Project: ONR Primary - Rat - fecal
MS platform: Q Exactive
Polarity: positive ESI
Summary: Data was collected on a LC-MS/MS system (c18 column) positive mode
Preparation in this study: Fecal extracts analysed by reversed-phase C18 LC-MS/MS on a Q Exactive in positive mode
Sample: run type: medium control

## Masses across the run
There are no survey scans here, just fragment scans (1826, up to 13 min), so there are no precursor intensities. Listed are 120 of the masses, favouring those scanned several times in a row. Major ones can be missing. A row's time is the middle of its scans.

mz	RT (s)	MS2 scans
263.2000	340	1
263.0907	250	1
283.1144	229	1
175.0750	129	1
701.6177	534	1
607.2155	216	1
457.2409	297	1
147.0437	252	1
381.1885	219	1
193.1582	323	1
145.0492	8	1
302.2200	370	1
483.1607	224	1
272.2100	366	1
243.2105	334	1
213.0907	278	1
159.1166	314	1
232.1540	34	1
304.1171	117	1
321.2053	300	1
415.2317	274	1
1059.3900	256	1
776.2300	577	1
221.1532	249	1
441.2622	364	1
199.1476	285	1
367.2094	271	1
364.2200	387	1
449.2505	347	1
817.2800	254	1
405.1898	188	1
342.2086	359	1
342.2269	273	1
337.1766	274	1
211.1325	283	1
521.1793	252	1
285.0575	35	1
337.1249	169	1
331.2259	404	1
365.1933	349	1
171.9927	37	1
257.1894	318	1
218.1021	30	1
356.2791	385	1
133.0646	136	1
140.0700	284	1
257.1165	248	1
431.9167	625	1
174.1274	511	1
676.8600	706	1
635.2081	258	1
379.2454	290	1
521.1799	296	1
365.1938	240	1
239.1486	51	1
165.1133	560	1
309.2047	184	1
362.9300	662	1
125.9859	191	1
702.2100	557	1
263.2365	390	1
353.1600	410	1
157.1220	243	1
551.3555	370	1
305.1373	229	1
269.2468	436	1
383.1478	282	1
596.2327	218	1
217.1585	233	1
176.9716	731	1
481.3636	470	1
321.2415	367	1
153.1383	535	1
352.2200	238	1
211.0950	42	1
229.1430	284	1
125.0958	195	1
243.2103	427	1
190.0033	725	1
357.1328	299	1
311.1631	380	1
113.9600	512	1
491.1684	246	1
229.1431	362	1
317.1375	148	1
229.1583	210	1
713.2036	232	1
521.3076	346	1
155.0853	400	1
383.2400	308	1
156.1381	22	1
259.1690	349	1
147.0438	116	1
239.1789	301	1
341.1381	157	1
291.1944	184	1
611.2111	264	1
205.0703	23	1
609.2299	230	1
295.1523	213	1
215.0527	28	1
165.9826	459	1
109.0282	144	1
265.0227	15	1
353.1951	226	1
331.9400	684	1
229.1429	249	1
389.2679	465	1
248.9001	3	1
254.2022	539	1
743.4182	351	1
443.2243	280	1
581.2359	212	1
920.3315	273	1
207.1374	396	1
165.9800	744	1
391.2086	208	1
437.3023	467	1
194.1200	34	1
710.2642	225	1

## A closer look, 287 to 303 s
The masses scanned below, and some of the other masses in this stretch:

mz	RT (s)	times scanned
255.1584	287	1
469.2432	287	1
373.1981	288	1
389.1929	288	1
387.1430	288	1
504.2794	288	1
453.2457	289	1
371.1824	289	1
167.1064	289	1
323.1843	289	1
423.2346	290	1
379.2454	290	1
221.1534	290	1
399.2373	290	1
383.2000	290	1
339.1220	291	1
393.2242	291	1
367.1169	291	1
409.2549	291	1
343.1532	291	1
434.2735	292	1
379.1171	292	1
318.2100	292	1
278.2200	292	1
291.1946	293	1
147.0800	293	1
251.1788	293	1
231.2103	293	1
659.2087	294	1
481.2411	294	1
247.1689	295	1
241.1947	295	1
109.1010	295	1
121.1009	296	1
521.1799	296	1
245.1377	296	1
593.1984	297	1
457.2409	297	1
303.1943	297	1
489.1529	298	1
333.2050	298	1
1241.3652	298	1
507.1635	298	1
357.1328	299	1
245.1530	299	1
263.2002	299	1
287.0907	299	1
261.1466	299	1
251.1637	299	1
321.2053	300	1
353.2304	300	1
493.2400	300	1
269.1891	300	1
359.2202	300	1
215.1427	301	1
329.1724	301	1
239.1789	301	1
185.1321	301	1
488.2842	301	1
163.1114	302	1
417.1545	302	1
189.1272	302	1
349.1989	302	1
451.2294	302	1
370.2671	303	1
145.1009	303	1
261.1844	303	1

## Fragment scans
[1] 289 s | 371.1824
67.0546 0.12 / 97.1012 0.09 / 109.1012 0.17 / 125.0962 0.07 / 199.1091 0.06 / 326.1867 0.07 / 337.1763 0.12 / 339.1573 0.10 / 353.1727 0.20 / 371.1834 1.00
Ion formula probably C20H28NaO5+.
Peak formulas, by exact mass:
- 67.0546 = C5H7+
- 97.1012 = C7H13+
- 109.1012 = C8H13+
- 125.0962 = C8H13O+
- 199.1091 = C12H16NaO+
- 339.1573 = C19H24NaO4+ loss of CH4O
- 353.1727 = C20H26NaO4+ loss of H2O
- 371.1834 = C20H28NaO5+ precursor

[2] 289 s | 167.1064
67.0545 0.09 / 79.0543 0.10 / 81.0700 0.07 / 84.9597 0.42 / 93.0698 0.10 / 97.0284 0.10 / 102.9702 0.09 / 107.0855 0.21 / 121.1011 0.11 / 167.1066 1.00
Composition C10H15O2+; not identified further.
Peak formulas, by exact mass:
- 67.0545 = C5H7+
- 79.0543 = C6H7+ loss of C4H8O2
- 81.0700 = C6H9+ loss of C4H6O2
- 93.0698 = C7H9+ loss of C3H6O2
- 97.0284 = C5H5O2+ loss of C5H10
- 107.0855 = C8H11+ loss of C2H4O2
- 121.1011 = C9H13+ loss of CH2O2
- 167.1066 = C10H15O2+ precursor

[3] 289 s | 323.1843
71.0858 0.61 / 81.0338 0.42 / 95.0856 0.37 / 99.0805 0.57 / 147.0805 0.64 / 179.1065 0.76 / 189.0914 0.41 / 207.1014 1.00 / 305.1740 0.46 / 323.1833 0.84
Composition C18H27O5+; not identified further.
Peak formulas, by exact mass:
- 71.0858 = C5H11+
- 81.0338 = C5H5O+
- 95.0856 = C7H11+
- 99.0805 = C6H11O+
- 147.0805 = C10H11O+
- 179.1065 = C11H15O2+
- 189.0914 = C12H13O2+
- 207.1014 = C12H15O3+
- 305.1740 = C18H25O4+ loss of H2O
- 323.1833 = C18H27O5+ precursor

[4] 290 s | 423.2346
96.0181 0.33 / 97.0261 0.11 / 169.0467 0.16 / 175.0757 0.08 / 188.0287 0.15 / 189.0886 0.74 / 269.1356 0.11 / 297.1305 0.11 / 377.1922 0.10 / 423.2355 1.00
Ion formula probably C21H36NaO7+.
Peak formulas, by exact mass:
- 97.0261 = C3H6NaO2+
- 169.0467 = C6H10NaO4+
- 175.0757 = C11H11O2+
- 189.0886 = C10H14NaO2+
- 269.1356 = C12H22NaO5+
- 297.1305 = C13H22NaO6+
- 377.1922 = C19H30NaO6+ loss of C2H6O
- 423.2355 = C21H36NaO7+ precursor

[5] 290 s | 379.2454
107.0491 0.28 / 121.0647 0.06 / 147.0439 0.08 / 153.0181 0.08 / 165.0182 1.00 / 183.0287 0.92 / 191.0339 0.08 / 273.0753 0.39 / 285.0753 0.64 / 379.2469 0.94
By mass alone: 121.0647 C8H9O+, 107.0491 C7H7O+.

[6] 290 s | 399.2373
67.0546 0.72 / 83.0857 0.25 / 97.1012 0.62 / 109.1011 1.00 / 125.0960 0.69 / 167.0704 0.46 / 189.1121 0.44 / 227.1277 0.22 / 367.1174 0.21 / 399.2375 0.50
Composition C21H35O7+; not identified further.
Peak formulas, by exact mass:
- 67.0546 = C5H7+
- 83.0857 = C6H11+
- 97.1012 = C7H13+
- 109.1011 = C8H13+
- 125.0960 = C8H13O+
- 167.0704 = C9H11O3+
- 189.1121 = C9H17O4+
- 227.1277 = C12H19O4+
- 399.2375 = C21H35O7+ precursor

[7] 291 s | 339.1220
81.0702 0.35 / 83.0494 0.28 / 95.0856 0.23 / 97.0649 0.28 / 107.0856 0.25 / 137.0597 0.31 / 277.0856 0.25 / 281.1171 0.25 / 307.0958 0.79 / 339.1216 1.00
Composition C20H19O5+; not identified further.
Peak formulas, by exact mass:
- 81.0702 = C6H9+
- 83.0494 = C5H7O+
- 95.0856 = C7H11+
- 97.0649 = C6H9O+
- 107.0856 = C8H11+
- 137.0597 = C8H9O2+
- 277.0856 = C18H13O3+ loss of C2H6O2
- 281.1171 = C18H17O3+ loss of C2H2O2
- 307.0958 = C19H15O4+ loss of CH4O
- 339.1216 = C20H19O5+ precursor

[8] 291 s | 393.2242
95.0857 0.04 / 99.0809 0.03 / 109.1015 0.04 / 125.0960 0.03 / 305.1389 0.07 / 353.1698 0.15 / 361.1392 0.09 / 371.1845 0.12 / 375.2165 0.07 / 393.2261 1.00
Ion C20H34NaO6+, likely [M+Na]+ of C20H34O6; structure open.

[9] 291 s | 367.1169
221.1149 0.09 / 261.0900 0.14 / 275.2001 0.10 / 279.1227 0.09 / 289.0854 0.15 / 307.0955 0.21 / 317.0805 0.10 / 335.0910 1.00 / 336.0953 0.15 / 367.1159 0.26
Composition C21H19O6+; not identified further.
Peak formulas, by exact mass:
- 261.0900 = C18H13O2+
- 289.0854 = C19H13O3+ loss of C2H6O3
- 307.0955 = C19H15O4+ loss of C2H4O2
- 317.0805 = C20H13O4+
- 335.0910 = C20H15O5+ loss of CH4O
- 367.1159 = C21H19O6+ precursor

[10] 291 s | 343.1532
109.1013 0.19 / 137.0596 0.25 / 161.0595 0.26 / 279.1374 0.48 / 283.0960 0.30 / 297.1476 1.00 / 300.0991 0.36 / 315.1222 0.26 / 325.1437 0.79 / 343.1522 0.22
Composition C20H23O5+; not identified further.
Peak formulas, by exact mass:
- 109.1013 = C8H13+
- 137.0596 = C8H9O2+
- 161.0595 = C10H9O2+
- 279.1374 = C19H19O2+ loss of CH2O2 + H2O
- 283.0960 = C17H15O4+ loss of C3H8O
- 297.1476 = C19H21O3+ loss of CH2O2
- 300.0991 = C17H16O5+•
- 315.1222 = C18H19O5+ loss of C2H4
- 325.1437 = C20H21O4+ loss of H2O
- 343.1522 = C20H23O5+ precursor

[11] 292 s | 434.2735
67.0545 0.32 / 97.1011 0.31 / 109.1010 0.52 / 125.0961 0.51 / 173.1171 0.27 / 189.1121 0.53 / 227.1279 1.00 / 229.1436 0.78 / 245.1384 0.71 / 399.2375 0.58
Ion C21H40NO8+, likely [M+NH4]+ of C21H36O8; structure open.
Peak formulas, by exact mass:
- 67.0545 = C5H7+
- 97.1011 = C7H13+
- 109.1010 = C8H13+
- 125.0961 = C8H13O+
- 173.1171 = C9H17O3+
- 189.1121 = C9H17O4+
- 227.1279 = C12H19O4+
- 229.1436 = C12H21O4+
- 245.1384 = C12H21O5+
- 399.2375 = C21H35O7+ loss of H2O + NH3

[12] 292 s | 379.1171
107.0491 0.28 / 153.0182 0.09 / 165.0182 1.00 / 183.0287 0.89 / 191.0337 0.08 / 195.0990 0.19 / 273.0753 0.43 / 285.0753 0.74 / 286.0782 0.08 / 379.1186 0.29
Ion C22H19O6+, likely [M+H]+ of C22H18O6; structure open.
Peak formulas, by exact mass:
- 107.0491 = C7H7O+
- 153.0182 = C7H5O4+
- 165.0182 = C8H5O4+
- 183.0287 = C8H7O5+
- 191.0337 = C10H7O4+
- 273.0753 = C15H13O5+
- 285.0753 = C16H13O5+ loss of C6H6O
- 379.1186 = C22H19O6+ precursor
Possible structures for C22H18O6 [M+H]+ (probability):
- Phelligrin A, O=C1CC(c2ccc(O)cc2)Oc2cc(O)c(Cc3ccccc3O)c(O)c21 (0.13)
- O=C1CC(c2ccc(O)cc2)Oc2c(Cc3ccccc3O)c(O)cc(O)c21 (in silico) (0.04)
- not listed (0.83)

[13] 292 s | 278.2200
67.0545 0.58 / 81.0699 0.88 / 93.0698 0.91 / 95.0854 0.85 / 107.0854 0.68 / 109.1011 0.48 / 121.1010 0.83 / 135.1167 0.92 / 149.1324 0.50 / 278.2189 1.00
By mass alone: 109.1011 C8H13+, 95.0854 C7H11+, 81.0699 C6H9+, 67.0545 C5H7+.

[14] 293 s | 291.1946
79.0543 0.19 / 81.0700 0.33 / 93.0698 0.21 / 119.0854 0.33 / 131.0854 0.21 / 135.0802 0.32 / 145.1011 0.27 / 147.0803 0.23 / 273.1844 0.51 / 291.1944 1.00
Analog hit: FA 18:2;O3 | [M+H-2H2O]+ | delta -2.0157 | -H2. (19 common, 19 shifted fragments) That gives C18H27O3+. The formula is firmer than the structure.
Peak formulas, by exact mass:
- 79.0543 = C6H7+
- 81.0700 = C6H9+
- 93.0698 = C7H9+
- 119.0854 = C9H11+
- 131.0854 = C10H11+
- 135.0802 = C9H11O+
- 145.1011 = C11H13+
- 147.0803 = C10H11O+
- 273.1844 = C18H25O2+ loss of H2O
- 291.1944 = C18H27O3+ precursor

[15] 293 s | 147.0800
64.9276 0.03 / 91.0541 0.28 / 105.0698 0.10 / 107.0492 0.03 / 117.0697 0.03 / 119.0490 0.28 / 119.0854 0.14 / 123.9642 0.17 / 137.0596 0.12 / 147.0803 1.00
Composition C10H11O+; not identified further. Likely class: Benzene and substituted derivatives.
Peak formulas, by exact mass:
- 91.0541 = C7H7+ loss of C3H4O
- 105.0698 = C8H9+ loss of C2H2O
- 107.0492 = C7H7O+ loss of C3H4
- 117.0697 = C9H9+ loss of CH2O
- 119.0490 = C8H7O+ loss of C2H4
- 119.0854 = C9H11+ loss of CO
- 147.0803 = C10H11O+ precursor

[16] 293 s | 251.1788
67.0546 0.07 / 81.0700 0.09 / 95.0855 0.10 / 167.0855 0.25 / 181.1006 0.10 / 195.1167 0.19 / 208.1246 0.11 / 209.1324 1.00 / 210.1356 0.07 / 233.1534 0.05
Candidate ion formulas, none certain: C19H23+ 0.89. If C19H23+: assigned product ions: 209.1324 C16H17+, 195.1167 C15H15+, 181.1006 C14H13+, 167.0855 C13H11+, 95.0855 C7H11+, 81.0700 C6H9+, 67.0546 C5H7+. Precursor loses C3H6 to 209.1324, C4H8 to 195.1167.

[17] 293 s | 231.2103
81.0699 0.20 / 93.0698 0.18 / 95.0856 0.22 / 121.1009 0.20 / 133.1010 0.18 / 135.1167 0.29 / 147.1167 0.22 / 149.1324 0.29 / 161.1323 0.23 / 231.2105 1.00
Composition C17H27+; not identified further.
Peak formulas, by exact mass:
- 81.0699 = C6H9+
- 93.0698 = C7H9+
- 95.0856 = C7H11+
- 121.1009 = C9H13+
- 133.1010 = C10H13+ loss of C7H14
- 135.1167 = C10H15+ loss of C7H12
- 147.1167 = C11H15+ loss of C6H12
- 149.1324 = C11H17+ loss of C6H10
- 161.1323 = C12H17+ loss of C5H10
- 231.2105 = C17H27+ precursor

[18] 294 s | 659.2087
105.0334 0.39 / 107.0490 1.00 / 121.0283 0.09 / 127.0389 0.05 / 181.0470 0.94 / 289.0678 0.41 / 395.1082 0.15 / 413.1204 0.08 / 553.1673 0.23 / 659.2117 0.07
By mass alone: 127.0389 C6H7O3+, 107.0490 C7H7O+.

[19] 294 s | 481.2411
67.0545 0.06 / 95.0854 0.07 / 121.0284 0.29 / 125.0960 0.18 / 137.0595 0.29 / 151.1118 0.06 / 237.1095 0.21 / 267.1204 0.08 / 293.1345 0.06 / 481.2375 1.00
By mass alone: 151.1118 C10H15O+, 125.0960 C8H13O+, 95.0854 C7H11+, 67.0545 C5H7+.

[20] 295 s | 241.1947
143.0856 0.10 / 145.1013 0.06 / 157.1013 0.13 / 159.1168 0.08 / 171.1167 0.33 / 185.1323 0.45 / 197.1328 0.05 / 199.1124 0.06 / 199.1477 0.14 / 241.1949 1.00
Composition C18H25+; not identified further.
Peak formulas, by exact mass:
- 143.0856 = C11H11+ loss of C7H14
- 145.1013 = C11H13+ loss of C7H12
- 157.1013 = C12H13+ loss of C6H12
- 159.1168 = C12H15+ loss of C6H10
- 171.1167 = C13H15+ loss of C5H10
- 185.1323 = C14H17+ loss of C4H8
- 197.1328 = C15H17+ loss of C3H8
- 199.1477 = C15H19+ loss of C3H6
- 241.1949 = C18H25+ precursor

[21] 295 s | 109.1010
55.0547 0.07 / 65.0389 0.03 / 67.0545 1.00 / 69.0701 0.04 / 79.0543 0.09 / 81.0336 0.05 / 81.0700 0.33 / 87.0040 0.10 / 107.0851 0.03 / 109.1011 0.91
Composition C8H13+; not identified further.
Peak formulas, by exact mass:
- 55.0547 = C4H7+ loss of C4H6
- 67.0545 = C5H7+ loss of C3H6
- 79.0543 = C6H7+ loss of C2H6
- 81.0700 = C6H9+ loss of C2H4
- 109.1011 = C8H13+ precursor

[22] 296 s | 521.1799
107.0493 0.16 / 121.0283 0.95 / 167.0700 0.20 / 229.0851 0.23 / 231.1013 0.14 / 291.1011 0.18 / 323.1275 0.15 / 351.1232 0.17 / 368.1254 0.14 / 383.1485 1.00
Composition C29H29O9+; not identified further.
Peak formulas, by exact mass:
- 107.0493 = C7H7O+
- 121.0283 = C7H5O2+
- 167.0700 = C9H11O3+
- 229.0851 = C14H13O3+
- 231.1013 = C14H15O3+
- 291.1011 = C19H15O3+
- 323.1275 = C20H19O4+
- 351.1232 = C21H19O5+
- 368.1254 = C21H20O6+•
- 383.1485 = C22H23O6+

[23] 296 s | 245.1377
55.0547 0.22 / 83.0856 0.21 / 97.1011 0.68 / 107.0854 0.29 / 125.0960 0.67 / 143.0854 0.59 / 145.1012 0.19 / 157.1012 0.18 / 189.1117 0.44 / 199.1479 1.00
Composition C12H21O5+; not identified further. Another ion of the same compound would help confirm this.
Peak formulas, by exact mass:
- 55.0547 = C4H7+
- 83.0856 = C6H11+
- 97.1011 = C7H13+
- 107.0854 = C8H11+
- 125.0960 = C8H13O+
- 143.0854 = C11H11+
- 145.1012 = C11H13+
- 189.1117 = C9H17O4+ loss of C3H4O

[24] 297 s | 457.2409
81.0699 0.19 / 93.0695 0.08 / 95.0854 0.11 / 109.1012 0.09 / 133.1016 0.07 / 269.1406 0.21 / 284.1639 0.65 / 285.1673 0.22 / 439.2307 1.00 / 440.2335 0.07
Candidate ion formulas, none certain: C22H34N4NaO5+ 0.34. Precursor loses H2O to 439.2307. By mass alone: 133.1016 C10H13+, 109.1012 C8H13+, 95.0854 C7H11+, 93.0695 C7H9+, 81.0699 C6H9+.

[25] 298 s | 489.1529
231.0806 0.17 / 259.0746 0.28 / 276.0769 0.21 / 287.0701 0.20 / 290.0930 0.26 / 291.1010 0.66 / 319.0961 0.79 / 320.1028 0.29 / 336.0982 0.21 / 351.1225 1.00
Ion C28H25O8+, likely [M+H]+ of C28H24O8; structure open.
Peak formulas, by exact mass:
- 231.0806 = C17H11O+
- 259.0746 = C18H11O2+
- 276.0769 = C18H12O3+•
- 287.0701 = C19H11O3+
- 290.0930 = C19H14O3+•
- 291.1010 = C19H15O3+
- 319.0961 = C20H15O4+
- 336.0982 = C20H16O5+•
- 351.1225 = C21H19O5+

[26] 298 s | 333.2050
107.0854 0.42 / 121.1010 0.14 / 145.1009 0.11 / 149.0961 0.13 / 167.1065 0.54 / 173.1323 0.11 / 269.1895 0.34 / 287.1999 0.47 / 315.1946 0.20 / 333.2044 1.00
Composition C20H29O4+; not identified further.
Peak formulas, by exact mass:
- 107.0854 = C8H11+
- 121.1010 = C9H13+
- 145.1009 = C11H13+
- 149.0961 = C10H13O+
- 167.1065 = C10H15O2+
- 173.1323 = C13H17+
- 269.1895 = C19H25O+ loss of CH2O2 + H2O
- 287.1999 = C19H27O2+ loss of CH2O2
- 315.1946 = C20H27O3+ loss of H2O
- 333.2044 = C20H29O4+ precursor

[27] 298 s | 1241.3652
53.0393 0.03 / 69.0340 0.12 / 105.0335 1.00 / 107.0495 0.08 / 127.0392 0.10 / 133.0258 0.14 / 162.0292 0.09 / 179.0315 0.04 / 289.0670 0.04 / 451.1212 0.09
By mass alone: 162.0292 C7H4N3O2+, 127.0392 C6H7O3+, 107.0495 C7H7O+.

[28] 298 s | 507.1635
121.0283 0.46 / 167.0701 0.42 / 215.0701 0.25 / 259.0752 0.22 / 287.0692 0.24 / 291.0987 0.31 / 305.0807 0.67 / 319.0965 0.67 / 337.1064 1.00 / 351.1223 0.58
Ion C28H27O9+, likely [M+H]+ of C28H26O9; structure open.
Peak formulas, by exact mass:
- 121.0283 = C7H5O2+
- 167.0701 = C9H11O3+
- 215.0701 = C13H11O3+
- 259.0752 = C18H11O2+
- 287.0692 = C19H11O3+
- 305.0807 = C19H13O4+
- 319.0965 = C20H15O4+
- 337.1064 = C20H17O5+
- 351.1223 = C21H19O5+
Possible structures for C28H26O9 [M+H]+ (probability):
- COc1cc(C2Oc3c(OC)cc(C=CC=O)cc3C2COC(=O)c2ccc(O)cc2)cc(OC)c1O (in silico) (0.21)
- not listed (0.79)

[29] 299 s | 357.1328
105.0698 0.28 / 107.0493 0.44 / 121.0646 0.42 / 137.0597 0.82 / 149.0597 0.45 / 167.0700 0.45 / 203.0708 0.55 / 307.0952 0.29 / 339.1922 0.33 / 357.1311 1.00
Ion formula probably C20H21O6+.
Peak formulas, by exact mass:
- 105.0698 = C8H9+
- 107.0493 = C7H7O+
- 121.0646 = C8H9O+
- 137.0597 = C8H9O2+
- 149.0597 = C9H9O2+
- 167.0700 = C9H11O3+
- 203.0708 = C12H11O3+
- 307.0952 = C19H15O4+
- 357.1311 = C20H21O6+ precursor

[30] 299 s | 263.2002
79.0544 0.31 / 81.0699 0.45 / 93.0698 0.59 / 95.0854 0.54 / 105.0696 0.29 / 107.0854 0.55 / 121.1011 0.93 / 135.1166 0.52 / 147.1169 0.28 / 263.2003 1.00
A weak lead: FA 17:3;O, C17H28O3, [M+H-H2O]+.
Peak formulas, by exact mass:
- 79.0544 = C6H7+
- 81.0699 = C6H9+
- 93.0698 = C7H9+
- 95.0854 = C7H11+
- 105.0696 = C8H9+
- 107.0854 = C8H11+
- 121.1011 = C9H13+
- 135.1166 = C10H15+
- 147.1169 = C11H15+
- 263.2003 = C17H27O2+ precursor

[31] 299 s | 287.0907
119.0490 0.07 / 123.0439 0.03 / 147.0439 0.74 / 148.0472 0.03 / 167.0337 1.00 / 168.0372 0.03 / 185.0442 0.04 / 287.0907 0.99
Neutral formula C16H14O5 ([M+H]+); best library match Sakuranetin, SMILES O1c2cc(OC)cc(O)c2C(=O)CC1c1ccc(O)cc1.
Peak formulas, by exact mass:
- 119.0490 = C8H7O+
- 123.0439 = C7H7O2+
- 147.0439 = C9H7O2+
- 167.0337 = C8H7O4+
- 287.0907 = C16H15O5+ precursor

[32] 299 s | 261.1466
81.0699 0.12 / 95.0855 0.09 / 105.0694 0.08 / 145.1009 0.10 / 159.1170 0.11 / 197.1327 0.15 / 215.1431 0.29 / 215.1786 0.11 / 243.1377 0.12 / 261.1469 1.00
Ion formula probably C14H22NaO3+. Another ion of the same compound would help confirm this.
Peak formulas, by exact mass:
- 81.0699 = C6H9+
- 95.0855 = C7H11+
- 105.0694 = C8H9+
- 145.1009 = C11H13+
- 159.1170 = C12H15+
- 261.1469 = C14H22NaO3+ precursor

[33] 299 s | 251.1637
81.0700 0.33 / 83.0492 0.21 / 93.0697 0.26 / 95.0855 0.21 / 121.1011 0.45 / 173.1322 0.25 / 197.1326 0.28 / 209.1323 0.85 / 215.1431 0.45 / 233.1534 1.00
Ion C15H23O3+, likely [M+H]+ of C15H22O3; structure open.
Peak formulas, by exact mass:
- 81.0700 = C6H9+
- 83.0492 = C5H7O+
- 93.0697 = C7H9+
- 95.0855 = C7H11+
- 121.1011 = C9H13+
- 173.1322 = C13H17+ loss of C2H6O3
- 197.1326 = C15H17+ loss of 3 H2O
- 215.1431 = C15H19O+ loss of 2 H2O
- 233.1534 = C15H21O2+ loss of H2O

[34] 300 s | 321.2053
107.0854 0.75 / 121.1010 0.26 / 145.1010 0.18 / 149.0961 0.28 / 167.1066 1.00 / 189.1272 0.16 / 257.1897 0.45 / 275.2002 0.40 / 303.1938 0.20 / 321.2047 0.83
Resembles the [M+H-H2O]+ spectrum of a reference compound (C=C1CCC2C(C)(C(=O)O)CCCC2(C)C1CCC(=CCO)CO, m/z 319.2268); the precursor differs by +O -CH2. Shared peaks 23, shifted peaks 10. That gives C19H29O4+. The formula is firmer than the structure.
Peak formulas, by exact mass:
- 107.0854 = C8H11+
- 121.1010 = C9H13+
- 145.1010 = C11H13+
- 149.0961 = C10H13O+
- 167.1066 = C10H15O2+
- 189.1272 = C13H17O+
- 257.1897 = C18H25O+ loss of CH2O2 + H2O
- 275.2002 = C18H27O2+ loss of CH2O2
- 321.2047 = C19H29O4+ precursor

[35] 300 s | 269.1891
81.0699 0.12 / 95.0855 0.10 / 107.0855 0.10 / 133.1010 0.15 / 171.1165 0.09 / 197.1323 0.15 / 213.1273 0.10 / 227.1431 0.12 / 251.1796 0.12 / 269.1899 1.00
Composition C19H25O+; not identified further.
Peak formulas, by exact mass:
- 81.0699 = C6H9+
- 95.0855 = C7H11+
- 107.0855 = C8H11+
- 133.1010 = C10H13+
- 171.1165 = C13H15+ loss of C6H10O
- 197.1323 = C15H17+ loss of C4H8O
- 213.1273 = C15H17O+ loss of C4H8
- 227.1431 = C16H19O+ loss of C3H6
- 251.1796 = C19H23+ loss of H2O
- 269.1899 = C19H25O+ precursor

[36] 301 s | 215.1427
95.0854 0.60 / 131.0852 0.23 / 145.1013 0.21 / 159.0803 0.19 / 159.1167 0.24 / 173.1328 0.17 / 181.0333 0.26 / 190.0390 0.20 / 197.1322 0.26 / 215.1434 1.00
Comes out with scan 33, and together they fit one molecule, C15H22O3, as [M+H]+ there and [M+H-2H2O]+ here. So this ion is probably C15H19O+.
Peak formulas, by exact mass:
- 95.0854 = C7H11+
- 131.0852 = C10H11+ loss of C5H8O
- 145.1013 = C11H13+ loss of C4H6O
- 159.0803 = C11H11O+ loss of C4H8
- 159.1167 = C12H15+ loss of C3H4O
- 173.1328 = C13H17+ loss of C2H2O
- 197.1322 = C15H17+ loss of H2O
- 215.1434 = C15H19O+ precursor

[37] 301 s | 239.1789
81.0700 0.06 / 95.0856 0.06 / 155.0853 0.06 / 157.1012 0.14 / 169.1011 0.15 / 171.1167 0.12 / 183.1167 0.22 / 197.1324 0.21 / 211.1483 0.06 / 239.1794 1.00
Composition C18H23+; not identified further.
Peak formulas, by exact mass:
- 81.0700 = C6H9+
- 95.0856 = C7H11+
- 155.0853 = C12H11+ loss of C6H12
- 157.1012 = C12H13+ loss of C6H10
- 169.1011 = C13H13+ loss of C5H10
- 171.1167 = C13H15+ loss of C5H8
- 183.1167 = C14H15+ loss of C4H8
- 197.1324 = C15H17+ loss of C3H6
- 211.1483 = C16H19+ loss of C2H4
- 239.1794 = C18H23+ precursor

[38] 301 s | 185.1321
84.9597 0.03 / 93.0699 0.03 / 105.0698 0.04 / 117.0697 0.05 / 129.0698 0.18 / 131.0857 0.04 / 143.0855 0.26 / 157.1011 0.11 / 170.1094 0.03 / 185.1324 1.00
Composition C14H17+; not identified further.
Peak formulas, by exact mass:
- 93.0699 = C7H9+ loss of C7H8
- 105.0698 = C8H9+ loss of C6H8
- 117.0697 = C9H9+ loss of C5H8
- 129.0698 = C10H9+ loss of C4H8
- 131.0857 = C10H11+ loss of C4H6
- 143.0855 = C11H11+ loss of C3H6
- 157.1011 = C12H13+ loss of C2H4
- 170.1094 = C13H14+•
- 185.1324 = C14H17+ precursor

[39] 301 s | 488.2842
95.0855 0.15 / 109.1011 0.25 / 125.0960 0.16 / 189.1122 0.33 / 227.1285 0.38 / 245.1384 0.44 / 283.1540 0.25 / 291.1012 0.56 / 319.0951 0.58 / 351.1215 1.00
Ion formula probably C24H42NO9+. Another ion of the same compound would help confirm this.
Peak formulas, by exact mass:
- 95.0855 = C7H11+
- 109.1011 = C8H13+
- 125.0960 = C8H13O+
- 189.1122 = C9H17O4+
- 227.1285 = C12H19O4+
- 245.1384 = C12H21O5+
- 283.1540 = C15H23O5+

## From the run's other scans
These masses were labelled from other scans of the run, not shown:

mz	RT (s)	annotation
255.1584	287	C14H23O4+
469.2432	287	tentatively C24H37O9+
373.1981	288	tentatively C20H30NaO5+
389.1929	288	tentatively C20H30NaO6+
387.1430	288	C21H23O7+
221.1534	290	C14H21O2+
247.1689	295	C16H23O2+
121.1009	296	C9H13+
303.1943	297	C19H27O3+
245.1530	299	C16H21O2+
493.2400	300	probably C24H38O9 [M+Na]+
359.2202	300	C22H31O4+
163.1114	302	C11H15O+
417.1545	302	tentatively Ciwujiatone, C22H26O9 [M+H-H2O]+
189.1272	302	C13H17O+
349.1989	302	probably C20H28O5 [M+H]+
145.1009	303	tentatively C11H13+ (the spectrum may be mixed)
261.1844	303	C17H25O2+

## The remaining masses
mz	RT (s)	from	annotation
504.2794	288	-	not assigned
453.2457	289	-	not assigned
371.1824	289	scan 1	tentatively C20H28NaO5+
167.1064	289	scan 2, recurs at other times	C10H15O2+ (perhaps background, or a peak's tail)
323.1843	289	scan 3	C18H27O5+
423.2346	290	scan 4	tentatively C21H36NaO7+
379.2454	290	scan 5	not assigned
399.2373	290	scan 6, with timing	probably [M+H-H2O]+ of the molecule that gives 434.2735 (C21H36O8)
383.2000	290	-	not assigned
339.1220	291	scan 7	C20H19O5+
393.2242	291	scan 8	probably C20H34O6 [M+Na]+
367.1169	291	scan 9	C21H19O6+
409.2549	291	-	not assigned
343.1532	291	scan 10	C20H23O5+
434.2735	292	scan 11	probably C21H36O8 [M+NH4]+
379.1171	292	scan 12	probably C22H18O6 [M+H]+
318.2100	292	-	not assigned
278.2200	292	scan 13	not assigned
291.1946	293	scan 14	C18H27O3+
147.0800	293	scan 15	C10H11O+
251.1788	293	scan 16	not assigned
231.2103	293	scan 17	C17H27+
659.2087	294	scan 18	not assigned
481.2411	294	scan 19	not assigned
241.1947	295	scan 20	C18H25+
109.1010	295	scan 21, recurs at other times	C8H13+ (perhaps background, or a peak's tail)
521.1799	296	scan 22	C29H29O9+
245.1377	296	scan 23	probably C12H21O5+
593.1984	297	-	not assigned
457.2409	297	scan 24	not assigned
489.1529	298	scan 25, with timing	probably [M+H-H2O]+ of the molecule that gives 507.1635 (C28H26O9)
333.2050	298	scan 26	C20H29O4+
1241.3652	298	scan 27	not assigned
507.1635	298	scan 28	probably C28H26O9 [M+H]+
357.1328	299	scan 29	tentatively C20H21O6+
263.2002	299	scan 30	tentatively FA 17:3;O, C17H28O3 [M+H-H2O]+
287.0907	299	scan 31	putatively Sakuranetin, C16H14O5 [M+H]+
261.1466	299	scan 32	tentatively C14H22NaO3+
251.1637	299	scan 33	probably C15H22O3 [M+H]+
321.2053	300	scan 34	C19H29O4+
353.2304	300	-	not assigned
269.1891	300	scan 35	C19H25O+
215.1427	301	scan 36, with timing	probably [M+H-2H2O]+ of the molecule that gives 251.1637 (C15H22O3)
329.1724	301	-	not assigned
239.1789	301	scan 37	C18H23+
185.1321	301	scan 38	C14H17+
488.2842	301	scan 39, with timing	probably [M+NH4]+ of the molecule that gives 493.2400 (C24H38O9)
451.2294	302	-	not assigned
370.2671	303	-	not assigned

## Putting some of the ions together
- At 292 s, 2 masses probably come from one molecule, C21H36O8: 434.2735 [M+NH4]+ and 399.2373 [M+H-H2O]+.
- At 298 s, 2 masses probably come from one molecule, C28H26O9: 507.1635 [M+H]+ and 489.1529 [M+H-H2O]+.
- At 299 s, 2 masses probably come from one molecule, C15H22O3: 251.1637 [M+H]+ and 215.1427 [M+H-2H2O]+.
- At 300 s, 2 masses probably come from one molecule, C24H38O9: 493.2400 [M+Na]+ and 488.2842 [M+NH4]+.